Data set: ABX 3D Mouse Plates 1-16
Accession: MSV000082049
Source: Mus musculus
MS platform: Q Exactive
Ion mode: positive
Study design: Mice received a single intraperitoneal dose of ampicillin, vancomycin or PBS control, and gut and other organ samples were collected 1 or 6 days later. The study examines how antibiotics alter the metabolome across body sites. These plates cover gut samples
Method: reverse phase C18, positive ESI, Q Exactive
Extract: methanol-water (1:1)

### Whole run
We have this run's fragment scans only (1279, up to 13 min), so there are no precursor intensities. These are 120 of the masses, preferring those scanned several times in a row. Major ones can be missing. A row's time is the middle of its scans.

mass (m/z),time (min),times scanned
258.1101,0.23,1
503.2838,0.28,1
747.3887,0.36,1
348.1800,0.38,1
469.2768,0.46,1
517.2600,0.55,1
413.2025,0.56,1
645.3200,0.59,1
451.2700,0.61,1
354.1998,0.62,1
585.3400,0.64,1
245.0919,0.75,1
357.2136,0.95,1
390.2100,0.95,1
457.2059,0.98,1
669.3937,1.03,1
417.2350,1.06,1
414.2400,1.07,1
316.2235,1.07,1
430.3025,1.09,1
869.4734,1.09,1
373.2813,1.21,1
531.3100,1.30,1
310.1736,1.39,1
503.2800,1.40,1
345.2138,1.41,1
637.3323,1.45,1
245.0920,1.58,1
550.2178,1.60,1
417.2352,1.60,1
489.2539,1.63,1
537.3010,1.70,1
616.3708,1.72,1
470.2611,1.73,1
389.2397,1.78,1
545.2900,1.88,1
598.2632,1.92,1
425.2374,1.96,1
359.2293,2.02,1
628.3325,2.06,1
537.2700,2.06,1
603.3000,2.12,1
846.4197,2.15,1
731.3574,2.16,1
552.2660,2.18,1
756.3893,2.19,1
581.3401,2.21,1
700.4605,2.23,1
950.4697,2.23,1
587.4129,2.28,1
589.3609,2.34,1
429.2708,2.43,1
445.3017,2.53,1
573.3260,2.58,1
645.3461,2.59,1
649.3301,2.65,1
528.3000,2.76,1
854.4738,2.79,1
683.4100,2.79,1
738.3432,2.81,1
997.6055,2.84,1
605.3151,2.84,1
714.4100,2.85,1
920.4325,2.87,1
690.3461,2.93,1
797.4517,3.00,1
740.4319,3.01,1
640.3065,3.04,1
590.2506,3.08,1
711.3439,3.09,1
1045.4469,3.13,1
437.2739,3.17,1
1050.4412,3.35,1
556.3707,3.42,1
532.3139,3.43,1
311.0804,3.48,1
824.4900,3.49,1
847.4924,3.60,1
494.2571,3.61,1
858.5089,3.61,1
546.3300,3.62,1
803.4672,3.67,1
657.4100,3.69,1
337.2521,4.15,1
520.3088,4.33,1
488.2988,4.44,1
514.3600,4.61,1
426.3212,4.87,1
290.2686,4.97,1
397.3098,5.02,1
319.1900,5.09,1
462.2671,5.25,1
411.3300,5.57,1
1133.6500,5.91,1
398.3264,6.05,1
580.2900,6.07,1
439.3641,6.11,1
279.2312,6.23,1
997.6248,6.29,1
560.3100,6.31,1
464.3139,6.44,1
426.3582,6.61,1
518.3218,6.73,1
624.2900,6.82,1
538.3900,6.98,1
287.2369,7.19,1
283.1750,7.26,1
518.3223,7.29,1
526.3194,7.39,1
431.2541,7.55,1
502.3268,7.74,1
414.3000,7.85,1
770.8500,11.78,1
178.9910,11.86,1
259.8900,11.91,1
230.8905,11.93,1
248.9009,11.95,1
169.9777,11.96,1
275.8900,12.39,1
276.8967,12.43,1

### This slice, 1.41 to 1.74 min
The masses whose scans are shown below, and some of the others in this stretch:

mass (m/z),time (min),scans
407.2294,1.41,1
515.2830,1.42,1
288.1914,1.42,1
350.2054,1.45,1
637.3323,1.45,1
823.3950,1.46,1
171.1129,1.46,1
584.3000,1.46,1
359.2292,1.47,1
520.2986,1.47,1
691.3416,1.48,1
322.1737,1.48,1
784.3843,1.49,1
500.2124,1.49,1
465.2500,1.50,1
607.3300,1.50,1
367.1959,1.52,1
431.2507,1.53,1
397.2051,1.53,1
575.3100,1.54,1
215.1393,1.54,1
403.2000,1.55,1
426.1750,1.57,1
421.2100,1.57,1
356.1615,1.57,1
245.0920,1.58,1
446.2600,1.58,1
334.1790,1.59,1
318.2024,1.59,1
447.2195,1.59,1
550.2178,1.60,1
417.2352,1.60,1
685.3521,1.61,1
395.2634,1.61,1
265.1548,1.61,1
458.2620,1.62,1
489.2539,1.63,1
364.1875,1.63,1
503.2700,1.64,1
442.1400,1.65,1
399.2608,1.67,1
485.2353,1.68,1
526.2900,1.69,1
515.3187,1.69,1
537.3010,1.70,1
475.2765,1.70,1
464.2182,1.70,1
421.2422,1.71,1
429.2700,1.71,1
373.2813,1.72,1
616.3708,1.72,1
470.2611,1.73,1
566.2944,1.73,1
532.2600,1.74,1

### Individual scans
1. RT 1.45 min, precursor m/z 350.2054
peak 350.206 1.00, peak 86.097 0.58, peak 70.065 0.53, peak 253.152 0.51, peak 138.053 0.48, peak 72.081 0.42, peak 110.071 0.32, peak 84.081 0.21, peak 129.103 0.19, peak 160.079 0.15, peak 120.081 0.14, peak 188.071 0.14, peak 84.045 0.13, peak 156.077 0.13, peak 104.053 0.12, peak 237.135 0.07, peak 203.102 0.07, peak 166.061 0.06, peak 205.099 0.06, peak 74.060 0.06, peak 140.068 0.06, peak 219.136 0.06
C16H29N3NaO4+; most likely C16H29N3O4 as [M+Na]+. No structure assigned. (p = 0.78).
Annotated peaks: 70.065 = C4H8N+; 72.081 = C4H10N+; 74.060 = C3H8NO+; 84.045 = C4H6NO+; 84.081 = C5H10N+; 86.097 = C5H12N+; 110.071 = C5H8N3+; 120.081 = C8H10N+; 138.053 = C5H9NNaO2+; 140.068 = C5H11NNaO2+; 156.077 = C6H10N3O2+; 166.061 = C7H8N3O2+; 188.071 = C11H10NO2+; 203.102 = C8H15N2O4+; 219.136 = C12H20NaO2+; 253.152 = C11H22N2NaO3+; 350.206 = precursor

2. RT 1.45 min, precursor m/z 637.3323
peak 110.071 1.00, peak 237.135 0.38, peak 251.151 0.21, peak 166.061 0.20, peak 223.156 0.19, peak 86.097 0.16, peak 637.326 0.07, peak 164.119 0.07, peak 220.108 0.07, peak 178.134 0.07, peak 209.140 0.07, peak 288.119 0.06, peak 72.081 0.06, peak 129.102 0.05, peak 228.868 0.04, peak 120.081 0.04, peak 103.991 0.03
Fragments with one fitting formula: 110.071 C5H8N3+, 86.097 C5H12N+, 72.081 C4H10N+. Often a marker: 110.071 (histidine immonium), 86.097 (leucine or isoleucine immonium); isomers are possible.

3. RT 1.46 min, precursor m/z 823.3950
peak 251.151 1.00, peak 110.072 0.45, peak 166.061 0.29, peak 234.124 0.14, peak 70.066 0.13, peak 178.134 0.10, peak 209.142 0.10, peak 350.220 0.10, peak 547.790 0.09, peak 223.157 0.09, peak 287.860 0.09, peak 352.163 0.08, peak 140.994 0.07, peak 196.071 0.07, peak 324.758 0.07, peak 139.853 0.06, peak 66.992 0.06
Fragments with one fitting formula: 110.072 C5H8N3+, 70.066 C4H8N+. Often a marker: 110.072 (histidine immonium); isomers are possible.

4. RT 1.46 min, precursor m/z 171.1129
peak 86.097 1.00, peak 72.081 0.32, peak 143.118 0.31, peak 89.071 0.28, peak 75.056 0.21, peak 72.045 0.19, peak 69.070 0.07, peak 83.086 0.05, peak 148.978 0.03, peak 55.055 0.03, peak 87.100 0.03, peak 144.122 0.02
Ion formula C8H15N2O2+; adduct and structure open. (p = 1.00). Likely class: Carboxylic acids and derivatives.
Annotated peaks: 69.070 = C5H9+; 72.045 = C3H6NO+; 72.081 = C4H10N+; 75.056 = C2H7N2O+; 83.086 = C6H11+; 86.097 = C5H12N+; 89.071 = C3H9N2O+; 143.118 = C7H15N2O+

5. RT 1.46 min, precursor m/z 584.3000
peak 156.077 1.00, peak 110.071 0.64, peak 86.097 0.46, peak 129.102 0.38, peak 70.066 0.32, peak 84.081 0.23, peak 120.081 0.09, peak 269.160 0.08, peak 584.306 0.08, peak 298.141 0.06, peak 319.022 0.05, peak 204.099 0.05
Fragments with one fitting formula: 156.077 C6H10N3O2+, 120.081 C8H10N+, 110.071 C5H8N3+, 86.097 C5H12N+, 84.081 C5H10N+, 70.066 C4H8N+. Often a marker: 110.071 (histidine immonium), 86.097 (leucine or isoleucine immonium), 84.081 (lysine or pipecolate immonium); isomers are possible.

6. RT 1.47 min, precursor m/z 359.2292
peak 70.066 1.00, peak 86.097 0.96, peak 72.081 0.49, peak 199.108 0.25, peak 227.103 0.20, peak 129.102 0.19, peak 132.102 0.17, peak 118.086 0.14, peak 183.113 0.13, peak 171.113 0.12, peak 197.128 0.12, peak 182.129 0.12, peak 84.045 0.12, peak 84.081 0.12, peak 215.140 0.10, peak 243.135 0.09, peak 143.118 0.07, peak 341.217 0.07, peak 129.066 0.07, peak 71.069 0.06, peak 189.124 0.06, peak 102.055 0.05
C16H31N4O5+; most likely C16H30N4O5 as [M+H]+. No structure assigned. (p = 0.92). Likely class: Polypeptides.
Annotated peaks: 70.066 = C4H8N+; 72.081 = C4H10N+; 84.045 = C4H6NO+; 84.081 = C5H10N+; 86.097 = C5H12N+; 102.055 = C4H8NO2+; 118.086 = C5H12NO2+; 129.066 = C5H9N2O2+; 132.102 = C6H14NO2+; 143.118 = C7H15N2O+; 171.113 = C8H15N2O2+; 182.129 = C9H16N3O+; 183.113 = C9H15N2O2+; 189.124 = C8H17N2O3+; 197.128 = C10H17N2O2+; 199.108 = C9H15N2O3+; 215.140 = C10H19N2O3+; 227.103 = C10H15N2O4+; 243.135 = C11H19N2O4+; 341.217 = C16H29N4O4+

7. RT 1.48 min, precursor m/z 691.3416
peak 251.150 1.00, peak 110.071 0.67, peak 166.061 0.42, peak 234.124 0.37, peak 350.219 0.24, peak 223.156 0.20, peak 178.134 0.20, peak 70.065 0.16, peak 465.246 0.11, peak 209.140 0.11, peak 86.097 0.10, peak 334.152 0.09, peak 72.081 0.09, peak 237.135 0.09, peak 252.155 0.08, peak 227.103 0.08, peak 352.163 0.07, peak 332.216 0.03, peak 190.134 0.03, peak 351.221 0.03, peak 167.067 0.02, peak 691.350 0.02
Fragments with one fitting formula: 110.071 C5H8N3+, 86.097 C5H12N+, 72.081 C4H10N+, 70.065 C4H8N+. Often a marker: 110.071 (histidine immonium), 70.065 (proline immonium); isomers are possible.

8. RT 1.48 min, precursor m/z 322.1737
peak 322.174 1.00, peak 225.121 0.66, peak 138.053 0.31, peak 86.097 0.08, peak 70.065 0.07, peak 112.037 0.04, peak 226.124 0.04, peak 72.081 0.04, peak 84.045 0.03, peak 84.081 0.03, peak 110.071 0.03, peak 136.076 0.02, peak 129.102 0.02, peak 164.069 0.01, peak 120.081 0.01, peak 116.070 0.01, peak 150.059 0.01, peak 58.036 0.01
C14H25N3NaO4+; most likely C14H25N3O4 as [M+Na]+. No structure assigned. (p = 0.99).
Annotated peaks: 70.065 = C4H8N+; 72.081 = C4H10N+; 84.045 = C4H6NO+; 84.081 = C5H10N+; 86.097 = C5H12N+; 110.071 = C5H8N3+; 112.037 = C3H7NNaO2+; 138.053 = C5H9NNaO2+; 225.121 = C9H18N2NaO3+; 322.174 = precursor
Candidates for C14H25N3O4 [M+Na]+, with the chance of each: 0.07 Ala-Leu-Pro, CC(C)CC(NC(=O)C(C)N)C(=O)N1CCCC1C(=O)O; 0.05 Ala-Ile-Pro, CCC(C)C(NC(=O)C(C)N)C(=O)N1CCCC1C(=O)O; 0.88 not listed

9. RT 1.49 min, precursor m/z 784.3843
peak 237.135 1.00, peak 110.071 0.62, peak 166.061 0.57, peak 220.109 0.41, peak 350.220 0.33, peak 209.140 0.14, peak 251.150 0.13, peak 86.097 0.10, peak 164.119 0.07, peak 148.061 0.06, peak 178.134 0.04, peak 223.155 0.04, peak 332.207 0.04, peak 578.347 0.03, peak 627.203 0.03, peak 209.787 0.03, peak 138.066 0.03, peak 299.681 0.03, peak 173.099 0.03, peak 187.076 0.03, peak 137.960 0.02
Best ion formula, uncertain: C33H54N9O13+. (p = 0.58).
Annotated peaks: 86.097 = C5H12N+; 110.071 = C5H8N3+; 148.061 = C5H10NO4+; 164.119 = C9H14N3+; 166.061 = C7H8N3O2+; 178.134 = C10H16N3+; 209.140 = C10H17N4O+; 220.109 = C11H14N3O2+; 237.135 = C11H17N4O2+; 251.150 = C12H19N4O2+; 350.220 = C17H28N5O3+

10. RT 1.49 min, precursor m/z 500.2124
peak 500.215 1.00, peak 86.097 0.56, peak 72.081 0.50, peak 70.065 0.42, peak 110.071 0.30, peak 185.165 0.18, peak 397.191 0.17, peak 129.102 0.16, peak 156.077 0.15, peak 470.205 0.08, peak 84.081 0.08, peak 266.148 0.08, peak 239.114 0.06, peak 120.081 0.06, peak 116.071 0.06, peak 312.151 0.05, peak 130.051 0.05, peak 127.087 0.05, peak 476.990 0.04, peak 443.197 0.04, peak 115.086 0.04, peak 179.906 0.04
Fragments with one fitting formula: 127.087 C6H11N2O+, 120.081 C8H10N+, 116.071 C5H10NO2+, 115.086 C5H11N2O+, 110.071 C5H8N3+, 86.097 C5H12N+, 84.081 C5H10N+, 72.081 C4H10N+, 70.065 C4H8N+. Often a marker: 110.071 (histidine immonium), 86.097 (leucine or isoleucine immonium), 70.065 (proline immonium); isomers are possible.

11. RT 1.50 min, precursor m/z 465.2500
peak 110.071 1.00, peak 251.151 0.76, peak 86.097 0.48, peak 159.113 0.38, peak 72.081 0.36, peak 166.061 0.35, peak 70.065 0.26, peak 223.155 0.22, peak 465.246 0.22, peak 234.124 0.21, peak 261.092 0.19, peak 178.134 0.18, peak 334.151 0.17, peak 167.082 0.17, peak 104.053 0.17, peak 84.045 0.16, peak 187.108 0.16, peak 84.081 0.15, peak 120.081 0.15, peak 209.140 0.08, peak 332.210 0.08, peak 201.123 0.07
Fragments with one fitting formula: 167.082 C8H11N2O2+, 159.113 C7H15N2O2+, 120.081 C8H10N+, 110.071 C5H8N3+, 86.097 C5H12N+, 84.081 C5H10N+, 84.045 C4H6NO+, 72.081 C4H10N+, 70.065 C4H8N+. Often a marker: 120.081 (phenylalanine immonium), 110.071 (histidine immonium), 86.097 (leucine or isoleucine immonium); isomers are possible. Candidate ion formulas, none certain: C26H33N4O4+, score 0.47.

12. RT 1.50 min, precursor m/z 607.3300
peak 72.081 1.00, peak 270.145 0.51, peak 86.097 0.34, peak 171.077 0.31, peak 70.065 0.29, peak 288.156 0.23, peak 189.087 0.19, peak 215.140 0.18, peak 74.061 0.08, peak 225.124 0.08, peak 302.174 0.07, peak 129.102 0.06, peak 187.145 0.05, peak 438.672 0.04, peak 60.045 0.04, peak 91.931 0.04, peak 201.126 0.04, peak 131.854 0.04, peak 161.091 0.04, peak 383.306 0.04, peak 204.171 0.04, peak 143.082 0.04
C25H47N6O11+; most likely C25H46N6O11 as [M+H]+. No structure assigned. (p = 0.91).
Annotated peaks: 60.045 = C2H6NO+; 70.065 = C4H8N+; 72.081 = C4H10N+; 74.061 = C3H8NO+; 86.097 = C5H12N+; 171.077 = C7H11N2O3+; 187.145 = C9H19N2O2+; 189.087 = C7H13N2O4+; 215.140 = C10H19N2O3+; 225.124 = C11H17N2O3+; 270.145 = C12H20N3O4+; 288.156 = C12H22N3O5+

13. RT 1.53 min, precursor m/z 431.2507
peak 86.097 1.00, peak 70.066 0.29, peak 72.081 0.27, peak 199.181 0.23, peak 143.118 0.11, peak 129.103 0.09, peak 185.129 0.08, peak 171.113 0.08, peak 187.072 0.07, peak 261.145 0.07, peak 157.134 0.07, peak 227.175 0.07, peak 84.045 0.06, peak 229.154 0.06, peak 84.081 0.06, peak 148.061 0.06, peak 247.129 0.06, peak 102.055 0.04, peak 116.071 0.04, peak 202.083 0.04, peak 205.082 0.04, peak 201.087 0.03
C19H35N4O7+; most likely C19H34N4O7 as [M+H]+. No structure assigned. (p = 0.97). Likely class: Polypeptides.
Annotated peaks: 70.066 = C4H8N+; 72.081 = C4H10N+; 84.045 = C4H6NO+; 84.081 = C5H10N+; 86.097 = C5H12N+; 102.055 = C4H8NO2+; 116.071 = C5H10NO2+; 143.118 = C7H15N2O+; 148.061 = C5H10NO4+; 157.134 = C8H17N2O+; 171.113 = C8H15N2O2+; 185.129 = C9H17N2O2+; 187.072 = C7H11N2O4+; 199.181 = C11H23N2O+; 227.175 = C12H23N2O2+; 229.154 = C11H21N2O3+; 247.129 = C10H19N2O5+; 261.145 = C11H21N2O5+

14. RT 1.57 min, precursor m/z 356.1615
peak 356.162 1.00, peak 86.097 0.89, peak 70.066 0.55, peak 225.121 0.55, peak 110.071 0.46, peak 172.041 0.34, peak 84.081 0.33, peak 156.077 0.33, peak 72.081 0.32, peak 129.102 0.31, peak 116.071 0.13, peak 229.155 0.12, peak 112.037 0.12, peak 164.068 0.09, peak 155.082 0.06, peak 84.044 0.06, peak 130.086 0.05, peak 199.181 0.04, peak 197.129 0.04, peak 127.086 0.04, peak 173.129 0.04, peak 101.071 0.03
C14H27N3NaO4S+; most likely C14H27N3O4S as [M+Na]+. No structure assigned. (p = 0.93).
Annotated peaks: 70.066 = C4H8N+; 72.081 = C4H10N+; 84.044 = C4H6NO+; 84.081 = C5H10N+; 86.097 = C5H12N+; 110.071 = C5H8N3+; 112.037 = C3H7NNaO2+; 116.071 = C5H10NO2+; 127.086 = C6H11N2O+; 130.086 = C6H12NO2+; 155.082 = C7H11N2O2+; 156.077 = C6H10N3O2+; 172.041 = C5H11NNaO2S+; 173.129 = C8H17N2O2+; 199.181 = C11H23N2O+; 225.121 = C9H18N2NaO3+; 229.155 = C11H21N2O3+; 356.162 = precursor
Candidates for C14H27N3O4S [M+Na]+, with the chance of each: 0.10 Ala-Ile-Met, CCC(C)C(NC(=O)C(C)N)C(=O)NC(CCSC)C(=O)O; 0.05 Ala-Leu-Met, CSCCC(NC(=O)C(CC(C)C)NC(=O)C(C)N)C(=O)O; 0.85 not listed

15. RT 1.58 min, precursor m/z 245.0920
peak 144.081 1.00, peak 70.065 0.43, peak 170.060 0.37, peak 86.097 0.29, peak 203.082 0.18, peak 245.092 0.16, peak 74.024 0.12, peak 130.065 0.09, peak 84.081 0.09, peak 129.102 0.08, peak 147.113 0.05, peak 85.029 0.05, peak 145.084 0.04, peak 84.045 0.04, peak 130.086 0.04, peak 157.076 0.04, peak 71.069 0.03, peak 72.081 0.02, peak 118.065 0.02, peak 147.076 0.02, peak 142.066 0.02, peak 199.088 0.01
Best ion formula, uncertain: C13H13N2O3+. Possibly formed in the source. (p = 0.86).
Annotated peaks: 70.065 = C4H8N+; 74.024 = C2H4NO2+; 84.045 = C4H6NO+; 85.029 = C4H5O2+; 130.065 = C9H8N+; 144.081 = C10H10N+; 170.060 = C11H8NO+; 203.082 = C11H11N2O2+; 245.092 = precursor

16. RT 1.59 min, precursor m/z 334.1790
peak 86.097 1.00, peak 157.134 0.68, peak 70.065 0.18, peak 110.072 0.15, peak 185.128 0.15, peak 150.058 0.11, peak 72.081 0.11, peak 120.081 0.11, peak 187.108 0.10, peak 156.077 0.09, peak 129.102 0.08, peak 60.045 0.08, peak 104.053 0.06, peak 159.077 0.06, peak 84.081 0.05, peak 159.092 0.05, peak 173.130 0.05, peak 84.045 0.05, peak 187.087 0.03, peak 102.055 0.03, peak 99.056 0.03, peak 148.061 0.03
Appears at about the same time as scan 14, and together they fit one molecule, C14H27N3O4S, as [M+Na]+ there and [M+H]+ here. That would make the ion C14H28N3O4S+.
Annotated peaks: 60.045 = C2H6NO+; 70.065 = C4H8N+; 72.081 = C4H10N+; 84.045 = C4H6NO+; 84.081 = C5H10N+; 86.097 = C5H12N+; 104.053 = C4H10NS+; 110.072 = C5H8N3+; 120.081 = C8H10N+; 150.058 = C5H12NO2S+; 156.077 = C6H10N3O2+; 157.134 = C8H17N2O+; 159.077 = C6H11N2O3+; 159.092 = C10H11N2+; 185.128 = C9H17N2O2+; 187.108 = C8H15N2O3+

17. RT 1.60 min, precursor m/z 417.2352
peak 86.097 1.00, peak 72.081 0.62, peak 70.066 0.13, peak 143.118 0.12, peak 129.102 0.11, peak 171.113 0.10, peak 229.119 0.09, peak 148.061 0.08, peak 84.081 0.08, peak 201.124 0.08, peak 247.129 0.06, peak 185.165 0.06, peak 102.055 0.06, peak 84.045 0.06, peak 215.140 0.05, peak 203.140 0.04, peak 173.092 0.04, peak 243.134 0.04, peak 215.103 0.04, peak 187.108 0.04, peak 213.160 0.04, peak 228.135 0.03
C18H33N4O7+; most likely C18H32N4O7 as [M+H]+. No structure assigned. (p = 0.99). Likely class: Polypeptides.
Annotated peaks: 70.066 = C4H8N+; 72.081 = C4H10N+; 84.045 = C4H6NO+; 84.081 = C5H10N+; 86.097 = C5H12N+; 102.055 = C4H8NO2+; 143.118 = C7H15N2O+; 148.061 = C5H10NO4+; 171.113 = C8H15N2O2+; 173.092 = C7H13N2O3+; 185.165 = C10H21N2O+; 201.124 = C9H17N2O3+; 203.140 = C9H19N2O3+; 215.140 = C10H19N2O3+; 229.119 = C10H17N2O4+; 243.134 = C11H19N2O4+; 247.129 = C10H19N2O5+

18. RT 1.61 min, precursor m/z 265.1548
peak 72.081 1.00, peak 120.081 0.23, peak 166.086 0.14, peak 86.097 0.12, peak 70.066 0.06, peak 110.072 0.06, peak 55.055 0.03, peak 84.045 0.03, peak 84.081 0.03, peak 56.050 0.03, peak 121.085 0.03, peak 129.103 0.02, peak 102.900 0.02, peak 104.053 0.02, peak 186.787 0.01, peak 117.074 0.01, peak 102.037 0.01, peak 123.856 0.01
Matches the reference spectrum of Valylphenylalanine. Formula C14H20N2O3, ion [M+H]+, structure CC(C)C(N)C(=O)NC(Cc1ccccc1)C(=O)O. Class: Organic acids and derivatives / Carboxylic acids and derivatives.
Annotated peaks: 55.055 = C4H7+; 56.050 = C3H6N+; 70.066 = C4H8N+; 72.081 = C4H10N+ valine immonium; 84.081 = C5H10N+; 86.097 = C5H12N+; 120.081 = C8H10N+ phenylalanine immonium; 166.086 = C9H12NO2+

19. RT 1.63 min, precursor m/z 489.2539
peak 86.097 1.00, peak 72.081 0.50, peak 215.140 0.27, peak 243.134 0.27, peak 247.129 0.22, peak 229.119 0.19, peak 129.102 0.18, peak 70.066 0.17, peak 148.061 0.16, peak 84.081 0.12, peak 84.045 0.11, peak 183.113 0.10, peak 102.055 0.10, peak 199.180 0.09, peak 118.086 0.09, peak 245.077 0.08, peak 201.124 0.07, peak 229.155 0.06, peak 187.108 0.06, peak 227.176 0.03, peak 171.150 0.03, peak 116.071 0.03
Ion formula C21H37N4O9+; adduct and structure open. (p = 0.91). Likely class: Polypeptides.
Annotated peaks: 70.066 = C4H8N+; 72.081 = C4H10N+; 84.045 = C4H6NO+; 84.081 = C5H10N+; 86.097 = C5H12N+; 102.055 = C4H8NO2+; 118.086 = C5H12NO2+; 148.061 = C5H10NO4+; 183.113 = C9H15N2O2+; 187.108 = C8H15N2O3+; 199.180 = C11H23N2O+; 201.124 = C9H17N2O3+; 215.140 = C10H19N2O3+; 229.119 = C10H17N2O4+; 229.155 = C11H21N2O3+; 243.134 = C11H19N2O4+; 245.077 = C9H13N2O6+; 247.129 = C10H19N2O5+

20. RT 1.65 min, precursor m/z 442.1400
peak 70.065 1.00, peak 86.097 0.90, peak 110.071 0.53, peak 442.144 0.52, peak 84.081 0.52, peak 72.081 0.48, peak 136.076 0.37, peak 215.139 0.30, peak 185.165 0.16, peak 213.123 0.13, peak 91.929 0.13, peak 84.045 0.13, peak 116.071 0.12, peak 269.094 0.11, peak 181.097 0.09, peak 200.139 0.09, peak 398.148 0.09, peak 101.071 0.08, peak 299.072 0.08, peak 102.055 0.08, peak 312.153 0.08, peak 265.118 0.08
Fragments with one fitting formula: 136.076 C8H10NO+, 116.071 C5H10NO2+, 110.071 C5H8N3+, 102.055 C4H8NO2+, 101.071 C4H9N2O+, 86.097 C5H12N+, 84.081 C5H10N+, 84.045 C4H6NO+, 72.081 C4H10N+, 70.065 C4H8N+. Often a marker: 136.076 (tyrosine immonium), 110.071 (histidine immonium), 86.097 (leucine or isoleucine immonium); isomers are possible.

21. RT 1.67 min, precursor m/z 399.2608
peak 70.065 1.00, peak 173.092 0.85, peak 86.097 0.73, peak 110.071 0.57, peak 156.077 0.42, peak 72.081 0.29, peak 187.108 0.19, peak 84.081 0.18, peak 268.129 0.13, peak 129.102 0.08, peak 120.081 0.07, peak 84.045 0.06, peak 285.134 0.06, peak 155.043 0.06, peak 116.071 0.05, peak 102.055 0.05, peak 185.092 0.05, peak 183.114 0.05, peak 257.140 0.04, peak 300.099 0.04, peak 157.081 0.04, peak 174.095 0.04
C19H35N4O5+; most likely C19H34N4O5 as [M+H]+. No structure assigned. (p = 0.98). Likely class: Polypeptides.
Annotated peaks: 70.065 = C4H8N+; 72.081 = C4H10N+; 84.045 = C4H6NO+; 84.081 = C5H10N+; 86.097 = C5H12N+; 102.055 = C4H8NO2+; 110.071 = C5H8N3+; 116.071 = C5H10NO2+; 120.081 = C8H10N+; 156.077 = C6H10N3O2+; 173.092 = C7H13N2O3+; 185.092 = C8H13N2O3+; 187.108 = C8H15N2O3+; 268.129 = C12H18N3O4+

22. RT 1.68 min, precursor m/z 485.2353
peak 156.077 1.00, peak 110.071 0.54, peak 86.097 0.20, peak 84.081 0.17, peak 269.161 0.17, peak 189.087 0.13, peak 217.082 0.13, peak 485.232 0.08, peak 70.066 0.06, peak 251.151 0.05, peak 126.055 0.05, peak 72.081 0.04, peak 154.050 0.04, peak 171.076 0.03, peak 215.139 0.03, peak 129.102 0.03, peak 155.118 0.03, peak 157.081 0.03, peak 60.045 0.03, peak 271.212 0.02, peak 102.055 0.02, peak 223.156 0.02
C20H33N6O8+; most likely C20H32N6O8 as [M+H]+. No structure assigned. (p = 0.98). Likely class: Polypeptides.
Annotated peaks: 70.066 = C4H8N+; 72.081 = C4H10N+; 84.081 = C5H10N+; 86.097 = C5H12N+; 110.071 = C5H8N3+; 126.055 = C6H8NO2+; 156.077 = C6H10N3O2+; 189.087 = C7H13N2O4+; 217.082 = C8H13N2O5+; 251.151 = C12H19N4O2+; 269.161 = C12H21N4O3+; 485.232 = precursor
Candidates for C20H32N6O8 [M+H]+, with the chance of each: 0.09 CC(C)CC(NC(=O)C(CCC(=O)O)NC(=O)C(N)CO)C(=O)NC(Cc1cnc[nH]1)C(=O)O (in silico); 0.08 CCC(C)C(NC(=O)C(CCC(=O)O)NC(=O)C(N)CO)C(=O)NC(Cc1cnc[nH]1)C(=O)O (in silico); 0.83 not listed

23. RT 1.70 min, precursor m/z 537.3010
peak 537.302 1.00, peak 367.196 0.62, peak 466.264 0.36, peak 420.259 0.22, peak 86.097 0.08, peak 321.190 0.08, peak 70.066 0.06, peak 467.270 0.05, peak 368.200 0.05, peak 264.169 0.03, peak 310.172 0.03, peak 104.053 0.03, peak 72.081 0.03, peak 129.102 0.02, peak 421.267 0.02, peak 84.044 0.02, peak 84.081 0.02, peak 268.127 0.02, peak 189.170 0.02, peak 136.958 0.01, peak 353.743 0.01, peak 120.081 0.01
C23H42N6NaO7+; most likely C23H42N6O7 as [M+Na]+. No structure assigned. (p = 0.95).
Annotated peaks: 70.066 = C4H8N+; 72.081 = C4H10N+; 86.097 = C5H12N+; 264.169 = C12H23N3NaO2+; 310.172 = C10H24N5O6+; 367.196 = C15H28N4NaO5+; 466.264 = C20H37N5NaO6+; 537.302 = precursor

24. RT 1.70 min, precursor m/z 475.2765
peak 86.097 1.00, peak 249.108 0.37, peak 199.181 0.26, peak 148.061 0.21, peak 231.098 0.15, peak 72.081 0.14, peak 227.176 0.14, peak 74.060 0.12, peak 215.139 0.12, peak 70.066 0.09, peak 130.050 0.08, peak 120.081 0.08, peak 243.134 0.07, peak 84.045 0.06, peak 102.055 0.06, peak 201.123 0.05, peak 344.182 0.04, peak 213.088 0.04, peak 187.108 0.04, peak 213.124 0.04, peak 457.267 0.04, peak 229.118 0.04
C21H39N4O8+; most likely C21H38N4O8 as [M+H]+. No structure assigned. (p = 1.00).
Annotated peaks: 70.066 = C4H8N+; 72.081 = C4H10N+; 74.060 = C3H8NO+; 84.045 = C4H6NO+; 86.097 = C5H12N+; 102.055 = C4H8NO2+; 120.081 = C8H10N+; 130.050 = C5H8NO3+; 148.061 = C5H10NO4+; 199.181 = C11H23N2O+; 201.123 = C9H17N2O3+; 213.088 = C9H13N2O4+; 215.139 = C10H19N2O3+; 227.176 = C12H23N2O2+; 231.098 = C9H15N2O5+; 243.134 = C11H19N2O4+; 249.108 = C9H17N2O6+; 344.182 = C15H26N3O6+
Candidates for C21H38N4O8 [M+H]+, with the chance of each: 0.14 CCC(C)C(N)C(=O)NC(CC(C)C)C(=O)NC(C(=O)NC(CCC(=O)O)C(=O)O)C(C)O; 0.08 CCC(C)C(N)C(=O)NC(C(=O)NC(C(=O)NC(CCC(=O)O)C(=O)O)C(C)O)C(C)CC (in silico); 0.03 CCC(C)C(NC(=O)C(N)CC(C)C)C(=O)NC(C(=O)NC(CCC(=O)O)C(=O)O)C(C)O (in silico); 0.75 not listed

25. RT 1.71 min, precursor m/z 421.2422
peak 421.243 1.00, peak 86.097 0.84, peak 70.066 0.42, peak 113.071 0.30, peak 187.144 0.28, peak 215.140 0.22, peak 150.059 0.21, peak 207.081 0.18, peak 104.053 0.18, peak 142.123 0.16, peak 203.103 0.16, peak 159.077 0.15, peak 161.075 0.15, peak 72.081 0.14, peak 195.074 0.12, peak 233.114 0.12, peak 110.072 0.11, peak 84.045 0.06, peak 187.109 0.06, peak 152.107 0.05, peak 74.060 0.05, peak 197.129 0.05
Comes out with scan 21, and the two masses fit one molecule, C19H34N4O5, as [M+H]+ there and [M+Na]+ here. So this ion is probably C19H34N4NaO5+.
Annotated peaks: 70.066 = C4H8N+; 72.081 = C4H10N+; 74.060 = C3H8NO+; 84.045 = C4H6NO+; 86.097 = C5H12N+; 110.072 = C5H8N3+; 113.071 = C5H9N2O+; 142.123 = C8H16NO+; 152.107 = C9H14NO+; 159.077 = C6H11N2O3+; 187.109 = C11H16NaO+; 187.144 = C9H19N2O2+; 195.074 = C7H12N2NaO3+; 197.129 = C10H17N2O2+; 203.103 = C8H15N2O4+; 207.081 = C15H11O+; 215.140 = C10H19N2O3+; 233.114 = C9H17N2O5+; 421.243 = precursor

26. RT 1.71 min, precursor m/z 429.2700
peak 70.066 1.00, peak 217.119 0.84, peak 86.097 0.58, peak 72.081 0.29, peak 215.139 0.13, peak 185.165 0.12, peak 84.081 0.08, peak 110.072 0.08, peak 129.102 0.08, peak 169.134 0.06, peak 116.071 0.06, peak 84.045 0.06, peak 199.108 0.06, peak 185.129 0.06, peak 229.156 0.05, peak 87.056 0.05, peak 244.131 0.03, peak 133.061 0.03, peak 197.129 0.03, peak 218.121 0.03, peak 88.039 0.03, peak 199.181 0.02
C20H37N4O6+; most likely C20H36N4O6 as [M+H]+. No structure assigned. (p = 0.98). Likely class: Polypeptides.
Annotated peaks: 70.066 = C4H8N+; 72.081 = C4H10N+; 84.045 = C4H6NO+; 84.081 = C5H10N+; 86.097 = C5H12N+; 87.056 = C3H7N2O+; 110.072 = C5H8N3+; 116.071 = C5H10NO2+; 169.134 = C9H17N2O+; 185.129 = C9H17N2O2+; 185.165 = C10H21N2O+; 199.108 = C9H15N2O3+; 215.139 = C10H19N2O3+; 217.119 = C9H17N2O4+; 229.156 = C11H21N2O3+

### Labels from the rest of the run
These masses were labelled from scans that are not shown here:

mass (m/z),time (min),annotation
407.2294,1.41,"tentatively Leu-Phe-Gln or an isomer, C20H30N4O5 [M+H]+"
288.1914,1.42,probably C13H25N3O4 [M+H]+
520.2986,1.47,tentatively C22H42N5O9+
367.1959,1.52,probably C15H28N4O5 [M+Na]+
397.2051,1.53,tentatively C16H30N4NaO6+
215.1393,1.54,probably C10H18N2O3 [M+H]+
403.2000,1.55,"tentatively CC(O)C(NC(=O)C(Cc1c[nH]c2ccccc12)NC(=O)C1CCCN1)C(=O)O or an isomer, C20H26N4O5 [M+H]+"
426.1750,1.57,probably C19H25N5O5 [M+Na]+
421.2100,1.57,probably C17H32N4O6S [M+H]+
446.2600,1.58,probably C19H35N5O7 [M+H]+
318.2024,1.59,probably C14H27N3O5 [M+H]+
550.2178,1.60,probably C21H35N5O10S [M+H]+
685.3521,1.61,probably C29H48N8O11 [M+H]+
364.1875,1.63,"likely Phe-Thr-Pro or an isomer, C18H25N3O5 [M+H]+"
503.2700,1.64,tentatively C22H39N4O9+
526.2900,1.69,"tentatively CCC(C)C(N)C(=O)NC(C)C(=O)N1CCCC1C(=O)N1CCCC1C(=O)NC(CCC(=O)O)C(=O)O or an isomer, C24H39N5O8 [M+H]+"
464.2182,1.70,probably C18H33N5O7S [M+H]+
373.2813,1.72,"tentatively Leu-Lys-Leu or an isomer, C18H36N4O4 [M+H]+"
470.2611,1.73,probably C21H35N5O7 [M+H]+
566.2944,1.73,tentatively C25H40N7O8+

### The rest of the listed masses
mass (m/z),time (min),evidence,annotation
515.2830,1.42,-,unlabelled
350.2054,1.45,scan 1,probably C16H29N3O4 [M+Na]+
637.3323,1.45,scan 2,unlabelled
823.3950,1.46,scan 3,unlabelled
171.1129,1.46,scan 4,C8H15N2O2+
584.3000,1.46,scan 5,unlabelled
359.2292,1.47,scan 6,probably C16H30N4O5 [M+H]+
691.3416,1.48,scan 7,unlabelled
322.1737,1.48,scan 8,probably C14H25N3O4 [M+Na]+
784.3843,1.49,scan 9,tentatively C33H54N9O13+
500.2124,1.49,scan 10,unlabelled
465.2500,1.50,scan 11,unlabelled
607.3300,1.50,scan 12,probably C25H46N6O11 [M+H]+
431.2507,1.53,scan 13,probably C19H34N4O7 [M+H]+
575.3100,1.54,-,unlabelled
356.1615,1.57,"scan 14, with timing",probably [M+Na]+ of the molecule that gives 334.1790 (C14H27N3O4S)
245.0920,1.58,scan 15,tentatively C13H13N2O3+
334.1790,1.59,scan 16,probably C14H27N3O4S [M+H]+
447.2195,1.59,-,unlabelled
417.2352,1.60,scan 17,probably C18H32N4O7 [M+H]+
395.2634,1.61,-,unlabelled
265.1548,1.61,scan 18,"putatively Valylphenylalanine, C14H20N2O3 [M+H]+"
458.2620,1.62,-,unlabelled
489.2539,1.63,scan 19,C21H37N4O9+
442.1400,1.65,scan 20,unlabelled
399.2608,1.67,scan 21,probably C19H34N4O5 [M+H]+
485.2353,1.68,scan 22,probably C20H32N6O8 [M+H]+
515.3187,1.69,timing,probably [M+H]+ of the molecule that gives 537.3010 (C23H42N6O7)
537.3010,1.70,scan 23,probably C23H42N6O7 [M+Na]+
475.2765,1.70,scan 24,probably C21H38N4O8 [M+H]+
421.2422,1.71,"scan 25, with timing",probably [M+Na]+ of the molecule that gives 399.2608 (C19H34N4O5)
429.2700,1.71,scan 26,probably C20H36N4O6 [M+H]+
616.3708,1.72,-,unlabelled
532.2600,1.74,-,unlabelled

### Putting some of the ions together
- At 1.59 min, 2 masses probably come from one molecule, C14H27N3O4S: 334.1790 [M+H]+ and 356.1615 [M+Na]+.
- At 1.67 min, 2 masses probably come from one molecule, C19H34N4O5: 399.2608 [M+H]+ and 421.2422 [M+Na]+.
- At 1.70 min, 2 masses probably come from one molecule, C23H42N6O7: 537.3010 [M+Na]+ and 515.3187 [M+H]+.